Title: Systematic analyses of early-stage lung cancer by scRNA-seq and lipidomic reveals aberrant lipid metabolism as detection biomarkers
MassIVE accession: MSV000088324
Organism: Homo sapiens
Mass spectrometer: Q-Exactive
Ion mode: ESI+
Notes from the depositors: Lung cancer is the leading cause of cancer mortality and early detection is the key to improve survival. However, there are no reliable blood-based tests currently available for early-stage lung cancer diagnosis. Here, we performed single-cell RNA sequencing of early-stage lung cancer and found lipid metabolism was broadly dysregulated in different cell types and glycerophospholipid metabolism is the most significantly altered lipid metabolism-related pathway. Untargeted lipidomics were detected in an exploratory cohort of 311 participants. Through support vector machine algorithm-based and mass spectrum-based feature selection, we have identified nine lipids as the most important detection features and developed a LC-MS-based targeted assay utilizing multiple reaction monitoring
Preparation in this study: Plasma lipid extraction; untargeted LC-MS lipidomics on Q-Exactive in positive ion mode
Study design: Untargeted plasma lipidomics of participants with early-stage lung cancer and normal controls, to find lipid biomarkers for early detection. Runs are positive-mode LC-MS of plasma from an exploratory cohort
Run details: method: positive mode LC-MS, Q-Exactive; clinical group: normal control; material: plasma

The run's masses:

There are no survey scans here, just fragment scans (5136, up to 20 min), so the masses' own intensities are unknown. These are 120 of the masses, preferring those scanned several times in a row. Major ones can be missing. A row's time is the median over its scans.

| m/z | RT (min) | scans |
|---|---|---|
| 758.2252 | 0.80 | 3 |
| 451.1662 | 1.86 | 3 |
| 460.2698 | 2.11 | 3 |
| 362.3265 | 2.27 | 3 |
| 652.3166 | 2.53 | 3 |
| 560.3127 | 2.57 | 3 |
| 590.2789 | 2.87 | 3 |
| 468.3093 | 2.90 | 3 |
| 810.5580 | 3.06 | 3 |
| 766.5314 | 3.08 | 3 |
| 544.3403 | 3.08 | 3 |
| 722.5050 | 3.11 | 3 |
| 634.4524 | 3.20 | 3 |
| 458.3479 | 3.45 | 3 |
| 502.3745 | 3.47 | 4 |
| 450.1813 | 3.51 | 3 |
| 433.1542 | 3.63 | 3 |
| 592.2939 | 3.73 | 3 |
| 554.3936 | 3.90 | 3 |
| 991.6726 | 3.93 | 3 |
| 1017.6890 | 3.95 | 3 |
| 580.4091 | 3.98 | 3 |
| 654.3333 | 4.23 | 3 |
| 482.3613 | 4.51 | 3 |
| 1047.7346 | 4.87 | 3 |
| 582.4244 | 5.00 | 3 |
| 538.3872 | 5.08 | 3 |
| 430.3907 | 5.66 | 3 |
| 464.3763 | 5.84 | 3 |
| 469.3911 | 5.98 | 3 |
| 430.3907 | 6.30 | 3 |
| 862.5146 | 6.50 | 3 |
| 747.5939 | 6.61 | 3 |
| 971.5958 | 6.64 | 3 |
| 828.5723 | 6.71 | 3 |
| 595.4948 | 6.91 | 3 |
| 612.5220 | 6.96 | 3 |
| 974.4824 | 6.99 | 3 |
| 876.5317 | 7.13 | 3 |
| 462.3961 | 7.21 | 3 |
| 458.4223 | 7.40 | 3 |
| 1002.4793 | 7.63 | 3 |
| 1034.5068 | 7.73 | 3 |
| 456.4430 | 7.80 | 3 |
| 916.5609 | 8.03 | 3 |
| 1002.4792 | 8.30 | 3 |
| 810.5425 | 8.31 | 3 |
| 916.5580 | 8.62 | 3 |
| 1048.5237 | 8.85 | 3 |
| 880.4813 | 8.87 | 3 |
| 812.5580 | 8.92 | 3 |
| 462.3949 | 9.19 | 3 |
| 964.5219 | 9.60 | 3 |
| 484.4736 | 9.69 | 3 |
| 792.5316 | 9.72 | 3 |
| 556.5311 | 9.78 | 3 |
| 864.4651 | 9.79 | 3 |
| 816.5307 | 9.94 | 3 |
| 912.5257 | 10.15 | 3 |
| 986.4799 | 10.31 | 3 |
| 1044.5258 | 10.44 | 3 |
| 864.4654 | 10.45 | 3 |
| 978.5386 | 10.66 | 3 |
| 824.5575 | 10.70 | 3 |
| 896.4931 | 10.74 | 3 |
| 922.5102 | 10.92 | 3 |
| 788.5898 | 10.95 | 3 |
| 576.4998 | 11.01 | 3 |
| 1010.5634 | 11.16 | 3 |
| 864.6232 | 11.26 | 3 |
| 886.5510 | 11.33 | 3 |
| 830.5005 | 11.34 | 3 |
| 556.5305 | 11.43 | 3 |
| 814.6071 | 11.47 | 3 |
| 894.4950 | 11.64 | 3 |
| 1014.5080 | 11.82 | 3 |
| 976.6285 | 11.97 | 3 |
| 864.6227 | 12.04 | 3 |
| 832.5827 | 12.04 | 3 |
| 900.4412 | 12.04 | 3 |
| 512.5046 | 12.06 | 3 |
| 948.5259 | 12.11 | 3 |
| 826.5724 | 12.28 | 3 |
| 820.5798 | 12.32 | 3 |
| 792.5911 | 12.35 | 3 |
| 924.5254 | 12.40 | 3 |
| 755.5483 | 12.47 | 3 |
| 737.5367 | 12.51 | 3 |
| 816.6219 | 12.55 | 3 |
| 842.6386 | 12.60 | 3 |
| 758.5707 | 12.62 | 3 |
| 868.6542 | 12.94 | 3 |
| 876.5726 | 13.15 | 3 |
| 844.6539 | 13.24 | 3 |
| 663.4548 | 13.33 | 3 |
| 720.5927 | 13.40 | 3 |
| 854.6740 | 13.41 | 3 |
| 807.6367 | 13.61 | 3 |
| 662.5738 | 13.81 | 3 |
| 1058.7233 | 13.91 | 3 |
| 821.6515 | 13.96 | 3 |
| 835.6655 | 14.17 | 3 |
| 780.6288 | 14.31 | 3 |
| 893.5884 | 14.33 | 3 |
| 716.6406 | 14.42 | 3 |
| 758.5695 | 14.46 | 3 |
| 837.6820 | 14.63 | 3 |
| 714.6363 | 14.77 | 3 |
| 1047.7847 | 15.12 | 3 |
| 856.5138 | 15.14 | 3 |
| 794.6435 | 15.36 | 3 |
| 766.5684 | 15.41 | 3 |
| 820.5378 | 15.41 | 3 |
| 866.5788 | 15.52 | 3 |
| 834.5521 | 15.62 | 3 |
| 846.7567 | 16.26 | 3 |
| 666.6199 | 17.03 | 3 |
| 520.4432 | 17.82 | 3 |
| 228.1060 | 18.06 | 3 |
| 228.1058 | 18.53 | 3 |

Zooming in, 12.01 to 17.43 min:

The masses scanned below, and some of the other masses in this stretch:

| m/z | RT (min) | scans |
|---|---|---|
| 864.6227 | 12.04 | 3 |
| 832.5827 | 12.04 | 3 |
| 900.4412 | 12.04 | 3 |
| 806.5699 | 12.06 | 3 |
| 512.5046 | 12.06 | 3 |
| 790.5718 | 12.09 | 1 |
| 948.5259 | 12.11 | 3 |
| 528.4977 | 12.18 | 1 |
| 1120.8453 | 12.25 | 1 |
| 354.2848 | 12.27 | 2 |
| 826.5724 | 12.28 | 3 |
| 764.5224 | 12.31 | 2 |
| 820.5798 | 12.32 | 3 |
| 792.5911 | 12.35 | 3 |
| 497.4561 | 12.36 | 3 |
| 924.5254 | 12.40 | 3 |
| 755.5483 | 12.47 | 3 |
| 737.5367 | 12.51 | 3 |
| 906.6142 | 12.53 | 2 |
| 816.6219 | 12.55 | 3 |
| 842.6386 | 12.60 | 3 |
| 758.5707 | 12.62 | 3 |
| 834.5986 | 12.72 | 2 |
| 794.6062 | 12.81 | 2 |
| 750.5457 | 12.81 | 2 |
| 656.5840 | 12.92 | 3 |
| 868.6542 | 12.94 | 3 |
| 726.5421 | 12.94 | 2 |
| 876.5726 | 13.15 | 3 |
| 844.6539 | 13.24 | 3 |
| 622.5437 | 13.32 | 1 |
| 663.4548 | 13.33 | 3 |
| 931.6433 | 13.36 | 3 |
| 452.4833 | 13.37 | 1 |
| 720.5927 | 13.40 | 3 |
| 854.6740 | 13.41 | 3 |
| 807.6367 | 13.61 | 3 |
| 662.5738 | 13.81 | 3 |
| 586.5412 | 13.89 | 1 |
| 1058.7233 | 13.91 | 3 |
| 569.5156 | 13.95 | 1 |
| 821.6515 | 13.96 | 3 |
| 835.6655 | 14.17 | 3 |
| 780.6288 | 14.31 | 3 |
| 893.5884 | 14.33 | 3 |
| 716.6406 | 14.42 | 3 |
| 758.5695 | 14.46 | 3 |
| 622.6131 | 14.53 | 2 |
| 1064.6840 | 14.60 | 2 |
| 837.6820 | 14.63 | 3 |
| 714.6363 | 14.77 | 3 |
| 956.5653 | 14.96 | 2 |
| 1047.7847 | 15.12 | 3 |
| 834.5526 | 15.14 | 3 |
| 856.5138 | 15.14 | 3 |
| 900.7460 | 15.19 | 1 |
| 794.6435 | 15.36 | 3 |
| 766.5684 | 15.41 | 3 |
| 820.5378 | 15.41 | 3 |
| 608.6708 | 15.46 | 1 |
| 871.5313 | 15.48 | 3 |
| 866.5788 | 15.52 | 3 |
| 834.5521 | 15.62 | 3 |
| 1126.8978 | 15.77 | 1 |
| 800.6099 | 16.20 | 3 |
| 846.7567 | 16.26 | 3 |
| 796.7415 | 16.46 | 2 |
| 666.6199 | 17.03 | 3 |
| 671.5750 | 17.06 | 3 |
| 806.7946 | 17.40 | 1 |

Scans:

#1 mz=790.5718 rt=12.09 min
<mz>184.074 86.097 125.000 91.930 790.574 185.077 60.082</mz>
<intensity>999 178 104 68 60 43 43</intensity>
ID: Lipid: PC O-38:7 (C46H80NO7P, [M+H]+). Sum composition; the individual chains are not resolved.
Annotated peaks: 60.082 C3H10N+ | 86.097 C5H12N+ | 125.000 C2H6O4P+ | 790.574 C46H81NO7P+ (precursor)

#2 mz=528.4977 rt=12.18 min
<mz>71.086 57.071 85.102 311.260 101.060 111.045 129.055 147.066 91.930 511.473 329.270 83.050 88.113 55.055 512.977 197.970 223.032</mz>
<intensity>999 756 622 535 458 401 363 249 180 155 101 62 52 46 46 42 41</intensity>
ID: Ion C32H66NO4+, likely [M+NH4]+ of C32H62O4; structure open. Class: Fatty Acyls.
Annotated peaks: 55.055 C4H7+ | 57.071 C4H9+ | 71.086 C5H11+ | 83.050 C5H7O+ | 85.102 C6H13+ | 101.060 C5H9O2+ | 111.045 C6H7O2+ | 129.055 C6H9O3+ | 147.066 C6H11O4+ | 329.270 C19H37O4+ | 511.473 C32H63O4+ (loss of NH3)
Ranked candidates for C32H62O4 [M+NH4]+: 23% bis(11-methyldodecyl) hexanedioate, CC(C)CCCCCCCCCCOC(=O)CCCCC(=O)OCCCCCCCCCCC(C)C | 6% ditridecyl hexanedioate, CCCCCCCCCCCCCOC(=O)CCCCC(=O)OCCCCCCCCCCCCC | 5% bis(3-butylnonyl) hexanedioate, CCCCCCC(CCCC)CCOC(=O)CCCCC(=O)OCCC(CCCC)CCCCCC | 66% other

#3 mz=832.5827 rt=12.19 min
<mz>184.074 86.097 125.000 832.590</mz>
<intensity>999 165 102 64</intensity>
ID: PC 40:7, C48H82NO8P, [M+H]+; phosphatidylcholine by its class-specific fragments. Only the total of carbons and double bonds is known.
Annotated peaks: 86.097 C5H12N+ | 125.000 C2H6O4P+ | 832.590 C48H83NO8P+ (precursor)

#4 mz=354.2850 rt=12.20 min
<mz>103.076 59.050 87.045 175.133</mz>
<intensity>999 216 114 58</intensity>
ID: Ion C17H40NO6+, likely [M+NH4]+ of C17H36O6; structure open. Class: Organooxygen compounds.
Annotated peaks: 59.050 C3H7O+ | 87.045 C4H7O2+ | 103.076 C5H11O2+ | 175.133 C9H19O3+
Ranked candidates for C17H36O6 [M+NH4]+: 42% CCCCOCCOCCOCOCCOCCOCCCC | 58% other

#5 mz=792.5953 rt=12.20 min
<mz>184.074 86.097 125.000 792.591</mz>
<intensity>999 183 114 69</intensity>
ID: Level 3: PC O-38:6 | C46H82NO7P | [M+H]+. Only the total of carbons and double bonds is known.
Annotated peaks: 86.097 C5H12N+ | 125.000 C2H6O4P+ | 792.591 C46H83NO7P+ (precursor)

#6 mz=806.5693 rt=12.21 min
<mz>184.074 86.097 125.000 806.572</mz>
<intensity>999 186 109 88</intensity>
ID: PC 38:6, C46H80NO8P, [M+H]+; phosphatidylcholine by its class-specific fragments.
Annotated peaks: 86.097 C5H12N+ | 125.000 C2H6O4P+ | 806.572 C46H81NO8P+ (precursor)

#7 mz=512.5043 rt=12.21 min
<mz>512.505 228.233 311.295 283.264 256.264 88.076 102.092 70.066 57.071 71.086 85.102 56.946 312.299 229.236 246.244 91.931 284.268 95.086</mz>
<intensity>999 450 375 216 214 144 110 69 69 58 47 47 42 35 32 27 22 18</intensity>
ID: Ion formula C32H66NO3+; adduct and structure open.
Annotated peaks: 57.071 C4H9+ | 70.066 C4H8N+ | 71.086 C5H11+ | 85.102 C6H13+ | 88.076 C4H10NO+ | 95.086 C7H11+ | 102.092 C5H12NO+ | 228.233 C14H30NO+ | 246.244 C14H32NO2+ | 256.264 C16H34NO+ | 283.264 C18H35O2+ | 311.295 C20H39O2+ | 512.505 C32H66NO3+ (precursor)

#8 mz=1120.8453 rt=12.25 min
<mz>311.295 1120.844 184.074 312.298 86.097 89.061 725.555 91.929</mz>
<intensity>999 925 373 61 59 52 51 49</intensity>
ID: Low-mass fragments fit 89.061 C4H9O2+, 86.097 C5H12N+.

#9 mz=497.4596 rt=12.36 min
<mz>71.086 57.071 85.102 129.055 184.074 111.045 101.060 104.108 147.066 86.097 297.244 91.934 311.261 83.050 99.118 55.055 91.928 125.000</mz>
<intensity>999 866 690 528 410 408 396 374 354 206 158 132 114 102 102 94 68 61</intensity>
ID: Low-mass fragments fit 104.108 C5H14NO+, 99.118 C7H15+, 86.097 C5H12N+, 85.102 C6H13+, 71.086 C5H11+, 57.071 C4H9+, 55.055 C4H7+. Often a marker: 104.108 (choline); isomers are possible.

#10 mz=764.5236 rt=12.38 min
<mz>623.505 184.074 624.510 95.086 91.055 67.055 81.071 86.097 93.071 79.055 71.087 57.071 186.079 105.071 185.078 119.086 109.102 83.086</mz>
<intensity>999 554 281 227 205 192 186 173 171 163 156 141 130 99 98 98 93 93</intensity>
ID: Ion formula C43H75NO8P+; adduct and structure open. Class: Glycerophospholipids.
Annotated peaks: 57.071 C4H9+ | 67.055 C5H7+ | 71.087 C5H11+ | 79.055 C6H7+ | 81.071 C6H9+ | 83.086 C6H11+ | 86.097 C5H12N+ | 91.055 C7H7+ | 93.071 C7H9+ | 95.086 C7H11+ | 105.071 C8H9+ | 109.102 C8H13+ | 119.086 C9H11+

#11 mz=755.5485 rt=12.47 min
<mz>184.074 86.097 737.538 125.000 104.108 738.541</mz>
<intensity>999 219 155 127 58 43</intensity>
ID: Precursor loses H2O to 737.538. Low-mass fragments fit 104.108 C5H14NO+, 86.097 C5H12N+.

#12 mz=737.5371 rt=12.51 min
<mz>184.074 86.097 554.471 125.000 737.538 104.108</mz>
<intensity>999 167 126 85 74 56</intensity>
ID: Low-mass fragments fit 104.108 C5H14NO+, 86.097 C5H12N+.

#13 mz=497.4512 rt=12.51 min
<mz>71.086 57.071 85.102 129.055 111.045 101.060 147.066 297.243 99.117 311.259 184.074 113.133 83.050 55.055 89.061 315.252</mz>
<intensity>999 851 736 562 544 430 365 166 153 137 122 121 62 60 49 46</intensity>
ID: Low-mass fragments fit 113.133 C8H17+, 99.117 C7H15+, 85.102 C6H13+, 71.086 C5H11+, 57.071 C4H9+, 55.055 C4H7+.

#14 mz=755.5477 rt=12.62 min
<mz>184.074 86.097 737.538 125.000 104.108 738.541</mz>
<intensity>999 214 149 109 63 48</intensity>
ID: Precursor loses H2O to 737.538. Low-mass fragments fit 104.108 C5H14NO+, 86.097 C5H12N+.

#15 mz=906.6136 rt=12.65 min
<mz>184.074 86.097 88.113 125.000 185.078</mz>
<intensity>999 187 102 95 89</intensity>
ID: Ion formula probably C51H87NO10P+. What was isolated is the M+2 isotope of that ion.

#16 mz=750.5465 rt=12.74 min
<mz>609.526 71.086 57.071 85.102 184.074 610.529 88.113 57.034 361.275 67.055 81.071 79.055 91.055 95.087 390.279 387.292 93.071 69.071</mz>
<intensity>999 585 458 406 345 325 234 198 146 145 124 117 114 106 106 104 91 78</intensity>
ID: Ion formula C43H77NO7P+; adduct and structure open.
Annotated peaks: 57.034 C3H5O+ | 57.071 C4H9+ | 67.055 C5H7+ | 69.071 C5H9+ | 71.086 C5H11+ | 79.055 C6H7+ | 81.071 C6H9+ | 85.102 C6H13+ | 88.113 C5H14N+ | 91.055 C7H7+ | 93.071 C7H9+ | 95.087 C7H11+ | 361.275 C23H37O3+ | 387.292 C25H39O3+

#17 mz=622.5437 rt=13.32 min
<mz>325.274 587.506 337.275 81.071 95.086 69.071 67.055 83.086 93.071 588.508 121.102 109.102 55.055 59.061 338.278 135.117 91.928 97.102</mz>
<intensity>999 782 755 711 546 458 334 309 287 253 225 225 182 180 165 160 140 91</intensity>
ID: [M+NH4]+ of DG 17:1_18:2, C38H68O5 (rule-based lipid annotation).
Annotated peaks: 55.055 C4H7+ | 67.055 C5H7+ | 69.071 C5H9+ | 81.071 C6H9+ | 83.086 C6H11+ | 93.071 C7H9+ | 95.086 C7H11+ | 97.102 C7H13+ | 109.102 C8H13+ | 121.102 C9H13+ | 135.117 C10H15+ | 325.274 C20H37O3+ | 337.275 C21H37O3+ | 587.506 C38H67O4+ (loss of H2O + NH3)

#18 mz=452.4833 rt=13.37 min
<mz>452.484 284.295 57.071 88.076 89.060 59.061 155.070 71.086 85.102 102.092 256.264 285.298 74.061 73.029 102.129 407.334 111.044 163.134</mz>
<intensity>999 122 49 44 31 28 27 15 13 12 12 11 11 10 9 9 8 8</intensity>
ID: Ion formula probably C30H62NO+.
Annotated peaks: 57.071 C4H9+ | 71.086 C5H11+ | 74.061 C3H8NO+ | 85.102 C6H13+ | 88.076 C4H10NO+ | 102.092 C5H12NO+ | 102.129 C6H16N+ | 256.264 C16H34NO+ | 284.295 C18H38NO+ | 452.484 C30H62NO+ (precursor)
Ranked candidates for C30H61NO [M+H]+: 24% N-dodecyloctadecanamide, CCCCCCCCCCCCCCCCCC(=O)NCCCCCCCCCCCC | 11% N-dodecyl-16-methylheptadecanamide, CCCCCCCCCCCCNC(=O)CCCCCCCCCCCCCCC(C)C | 3% CCCCCCCCCCCCCCCCCCCCCCCC(=O)NCCCCCC (in silico) | 62% other

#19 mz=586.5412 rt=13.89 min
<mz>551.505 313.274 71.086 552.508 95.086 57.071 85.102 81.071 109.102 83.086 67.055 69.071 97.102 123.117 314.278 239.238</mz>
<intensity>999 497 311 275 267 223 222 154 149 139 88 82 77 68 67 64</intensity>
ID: Level 3: DG 16:0_16:0 | C35H68O5 | [M+NH4]+. The spectrum gives chain length, not branching or attachment site.
Annotated peaks: 57.071 C4H9+ | 67.055 C5H7+ | 69.071 C5H9+ | 71.086 C5H11+ | 81.071 C6H9+ | 83.086 C6H11+ | 85.102 C6H13+ | 95.086 C7H11+ | 97.102 C7H13+ | 109.102 C8H13+ | 123.117 C9H15+ | 239.238 C16H31O+ | 313.274 C19H37O3+ | 551.505 C35H67O4+ (loss of H2O + NH3)

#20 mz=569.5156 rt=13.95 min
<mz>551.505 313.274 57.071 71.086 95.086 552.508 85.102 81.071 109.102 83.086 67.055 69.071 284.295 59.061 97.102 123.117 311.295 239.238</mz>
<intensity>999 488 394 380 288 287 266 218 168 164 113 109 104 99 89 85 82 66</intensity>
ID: Elutes with scan 19, and the two masses fit one molecule, C35H68O5, as [M+NH4]+ there and [M+H]+ here. That would make the ion C35H69O5+.
Annotated peaks: 57.071 C4H9+ | 67.055 C5H7+ | 69.071 C5H9+ | 71.086 C5H11+ | 81.071 C6H9+ | 83.086 C6H11+ | 85.102 C6H13+ | 95.086 C7H11+ | 97.102 C7H13+ | 109.102 C8H13+ | 123.117 C9H15+ | 239.238 C16H31O+ | 311.295 C20H39O2+ | 313.274 C19H37O3+ | 551.505 C35H67O4+ (loss of H2O)

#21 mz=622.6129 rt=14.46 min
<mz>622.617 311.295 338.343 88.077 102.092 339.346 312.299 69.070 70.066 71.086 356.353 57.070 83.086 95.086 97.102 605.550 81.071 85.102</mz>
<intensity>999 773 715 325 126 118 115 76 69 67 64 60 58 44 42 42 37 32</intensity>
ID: Ion formula C40H80NO3+; adduct and structure open. Class: Fatty Acyls.
Annotated peaks: 57.070 C4H9+ | 69.070 C5H9+ | 70.066 C4H8N+ | 71.086 C5H11+ | 81.071 C6H9+ | 83.086 C6H11+ | 85.102 C6H13+ | 88.077 C4H10NO+ | 95.086 C7H11+ | 97.102 C7H13+ | 102.092 C5H12NO+ | 311.295 C20H39O2+ | 338.343 C22H44NO+ | 356.353 C22H46NO2+ | 622.617 C40H80NO3+ (precursor)

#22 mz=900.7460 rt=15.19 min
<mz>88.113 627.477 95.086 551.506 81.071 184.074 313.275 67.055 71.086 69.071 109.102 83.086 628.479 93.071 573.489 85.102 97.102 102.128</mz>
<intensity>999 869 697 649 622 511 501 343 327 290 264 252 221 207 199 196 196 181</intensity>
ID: PC 44:1, C52H102NO8P, [M+H]+; phosphatidylcholine by its class-specific fragments.
Annotated peaks: 67.055 C5H7+ | 69.071 C5H9+ | 71.086 C5H11+ | 81.071 C6H9+ | 83.086 C6H11+ | 85.102 C6H13+ | 88.113 C5H14N+ | 93.071 C7H9+ | 95.086 C7H11+ | 97.102 C7H13+ | 102.128 C6H16N+ | 109.102 C8H13+ | 313.275 C19H37O3+ | 551.506 C35H67O4+ | 627.477 C36H68O6P+

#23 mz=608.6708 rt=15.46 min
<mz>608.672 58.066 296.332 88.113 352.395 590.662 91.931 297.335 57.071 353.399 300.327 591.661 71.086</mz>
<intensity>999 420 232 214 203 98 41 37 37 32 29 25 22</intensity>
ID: Ion C41H86NO+, likely [M]+ of C41H86NO; structure open.
Annotated peaks: 57.071 C4H9+ | 58.066 C3H8N+ | 71.086 C5H11+ | 88.113 C5H14N+ | 296.332 C20H42N+ | 300.327 C19H42NO+ | 352.395 C24H50N+ | 590.662 C41H84N+ (loss of H2O) | 608.672 C41H86NO+ (precursor)
Ranked candidates for C41H86NO [M]+: 12% CCCCCCCCCCCCCCCCCCCCCC[N+](C)(O)CCCCCCCCCCCCCCCCCC (in silico) | 5% CCCCCCCCCCCCCCCCCC[N+](C)(CCCC)CC(O)CCCCCCCCCCCCCCCC (in silico) | 83% other

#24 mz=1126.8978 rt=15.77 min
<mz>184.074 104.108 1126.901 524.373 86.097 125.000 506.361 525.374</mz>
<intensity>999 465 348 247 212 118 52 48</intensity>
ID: Low-mass fragments fit 104.108 C5H14NO+, 86.097 C5H12N+. Often a marker: 104.108 (choline); isomers are possible.

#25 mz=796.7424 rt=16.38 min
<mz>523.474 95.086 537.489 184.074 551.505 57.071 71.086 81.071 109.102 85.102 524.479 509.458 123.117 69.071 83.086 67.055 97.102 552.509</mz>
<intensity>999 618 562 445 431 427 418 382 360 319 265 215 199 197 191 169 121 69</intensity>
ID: Lipid: TG 46:0 (C49H94O6, [M+NH4]+).
Annotated peaks: 57.071 C4H9+ | 67.055 C5H7+ | 69.071 C5H9+ | 71.086 C5H11+ | 81.071 C6H9+ | 83.086 C6H11+ | 85.102 C6H13+ | 95.086 C7H11+ | 97.102 C7H13+ | 109.102 C8H13+ | 123.117 C9H15+ | 509.458 C32H61O4+ | 523.474 C33H63O4+ | 537.489 C34H65O4+ | 551.505 C35H67O4+

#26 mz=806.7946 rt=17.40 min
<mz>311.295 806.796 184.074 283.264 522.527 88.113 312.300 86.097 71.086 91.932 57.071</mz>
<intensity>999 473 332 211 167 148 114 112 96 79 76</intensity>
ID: Low-mass fragments fit 88.113 C5H14N+, 86.097 C5H12N+, 71.086 C5H11+, 57.071 C4H9+.

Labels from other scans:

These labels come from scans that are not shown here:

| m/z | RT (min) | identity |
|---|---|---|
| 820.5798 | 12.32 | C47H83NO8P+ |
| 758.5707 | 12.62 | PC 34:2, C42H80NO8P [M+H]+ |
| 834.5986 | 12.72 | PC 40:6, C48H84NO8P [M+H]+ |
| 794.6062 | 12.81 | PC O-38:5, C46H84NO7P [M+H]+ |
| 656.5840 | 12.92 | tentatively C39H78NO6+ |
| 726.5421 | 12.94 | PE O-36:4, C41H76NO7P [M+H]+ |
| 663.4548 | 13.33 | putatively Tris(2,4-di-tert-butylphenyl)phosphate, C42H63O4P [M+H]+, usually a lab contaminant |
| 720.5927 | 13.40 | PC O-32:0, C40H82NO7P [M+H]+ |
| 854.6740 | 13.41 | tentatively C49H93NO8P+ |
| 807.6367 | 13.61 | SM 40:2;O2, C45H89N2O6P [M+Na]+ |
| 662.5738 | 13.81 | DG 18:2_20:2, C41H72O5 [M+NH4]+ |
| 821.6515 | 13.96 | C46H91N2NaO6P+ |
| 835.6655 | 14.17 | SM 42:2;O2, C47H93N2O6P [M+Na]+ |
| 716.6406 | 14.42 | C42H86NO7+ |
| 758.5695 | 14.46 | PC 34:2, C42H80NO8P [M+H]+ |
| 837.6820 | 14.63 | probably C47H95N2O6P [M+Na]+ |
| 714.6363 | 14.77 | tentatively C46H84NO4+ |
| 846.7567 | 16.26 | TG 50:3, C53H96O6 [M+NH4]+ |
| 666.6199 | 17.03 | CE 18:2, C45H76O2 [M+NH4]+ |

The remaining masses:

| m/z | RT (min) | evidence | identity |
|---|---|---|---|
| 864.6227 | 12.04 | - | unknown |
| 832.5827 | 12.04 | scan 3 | PC 40:7, C48H82NO8P [M+H]+ |
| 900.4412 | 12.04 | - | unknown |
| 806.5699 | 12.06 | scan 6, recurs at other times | PC 38:6, C46H80NO8P [M+H]+ (perhaps background, or a peak's tail) |
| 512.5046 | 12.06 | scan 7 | C32H66NO3+ |
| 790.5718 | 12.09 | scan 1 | PC O-38:7, C46H80NO7P [M+H]+ |
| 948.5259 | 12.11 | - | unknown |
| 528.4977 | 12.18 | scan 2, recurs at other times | probably C32H62O4 [M+NH4]+ (perhaps background, or a peak's tail) |
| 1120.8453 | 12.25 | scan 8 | unknown |
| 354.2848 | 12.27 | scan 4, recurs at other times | probably C17H36O6 [M+NH4]+ (perhaps background, or a peak's tail) |
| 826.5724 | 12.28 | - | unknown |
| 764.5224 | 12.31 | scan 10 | C43H75NO8P+ |
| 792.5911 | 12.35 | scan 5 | PC O-38:6, C46H82NO7P [M+H]+ |
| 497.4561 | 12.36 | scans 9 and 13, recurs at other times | unknown (perhaps background, or a peak's tail) |
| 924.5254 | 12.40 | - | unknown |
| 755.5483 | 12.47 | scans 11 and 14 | unknown |
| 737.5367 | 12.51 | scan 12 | unknown |
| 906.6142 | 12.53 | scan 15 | perhaps an isotope peak of C51H87NO10P+ |
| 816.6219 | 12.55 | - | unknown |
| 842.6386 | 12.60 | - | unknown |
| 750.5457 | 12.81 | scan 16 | C43H77NO7P+ |
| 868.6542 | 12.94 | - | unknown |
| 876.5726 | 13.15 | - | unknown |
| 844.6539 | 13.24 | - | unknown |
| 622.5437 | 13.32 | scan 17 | DG 17:1_18:2, C38H68O5 [M+NH4]+ |
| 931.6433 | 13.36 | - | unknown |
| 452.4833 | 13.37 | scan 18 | tentatively C30H62NO+ |
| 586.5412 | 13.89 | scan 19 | DG 16:0_16:0, C35H68O5 [M+NH4]+ |
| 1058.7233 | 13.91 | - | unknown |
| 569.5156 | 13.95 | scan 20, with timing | probably [M+H]+ of the molecule that gives 586.5412 (DG 16:0_16:0) |
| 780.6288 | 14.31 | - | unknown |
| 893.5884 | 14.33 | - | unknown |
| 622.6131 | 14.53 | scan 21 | C40H80NO3+ |
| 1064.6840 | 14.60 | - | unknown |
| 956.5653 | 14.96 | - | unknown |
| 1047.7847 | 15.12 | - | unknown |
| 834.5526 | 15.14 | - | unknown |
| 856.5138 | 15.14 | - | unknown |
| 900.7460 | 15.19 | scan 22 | PC 44:1, C52H102NO8P [M+H]+ |
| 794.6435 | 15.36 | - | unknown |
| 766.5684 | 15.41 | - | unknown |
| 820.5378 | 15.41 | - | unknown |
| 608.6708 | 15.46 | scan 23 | probably C41H86NO [M]+ |
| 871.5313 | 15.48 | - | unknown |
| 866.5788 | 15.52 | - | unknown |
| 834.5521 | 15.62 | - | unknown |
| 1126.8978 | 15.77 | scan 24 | unknown |
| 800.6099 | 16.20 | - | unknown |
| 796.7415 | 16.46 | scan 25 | TG 46:0, C49H94O6 [M+NH4]+ |
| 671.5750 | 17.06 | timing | probably [M+Na]+ of the molecule that gives 666.6199 (CE 18:2) |
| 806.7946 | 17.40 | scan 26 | unknown |

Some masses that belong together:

- At 13.89 min, 2 masses probably come from one molecule, DG 16:0_16:0 (C35H68O5): 586.5412 [M+NH4]+ and 569.5156 [M+H]+.
- At 17.03 min, 2 masses probably come from one molecule, CE 18:2 (C45H76O2): 666.6199 [M+NH4]+ and 671.5750 [M+Na]+.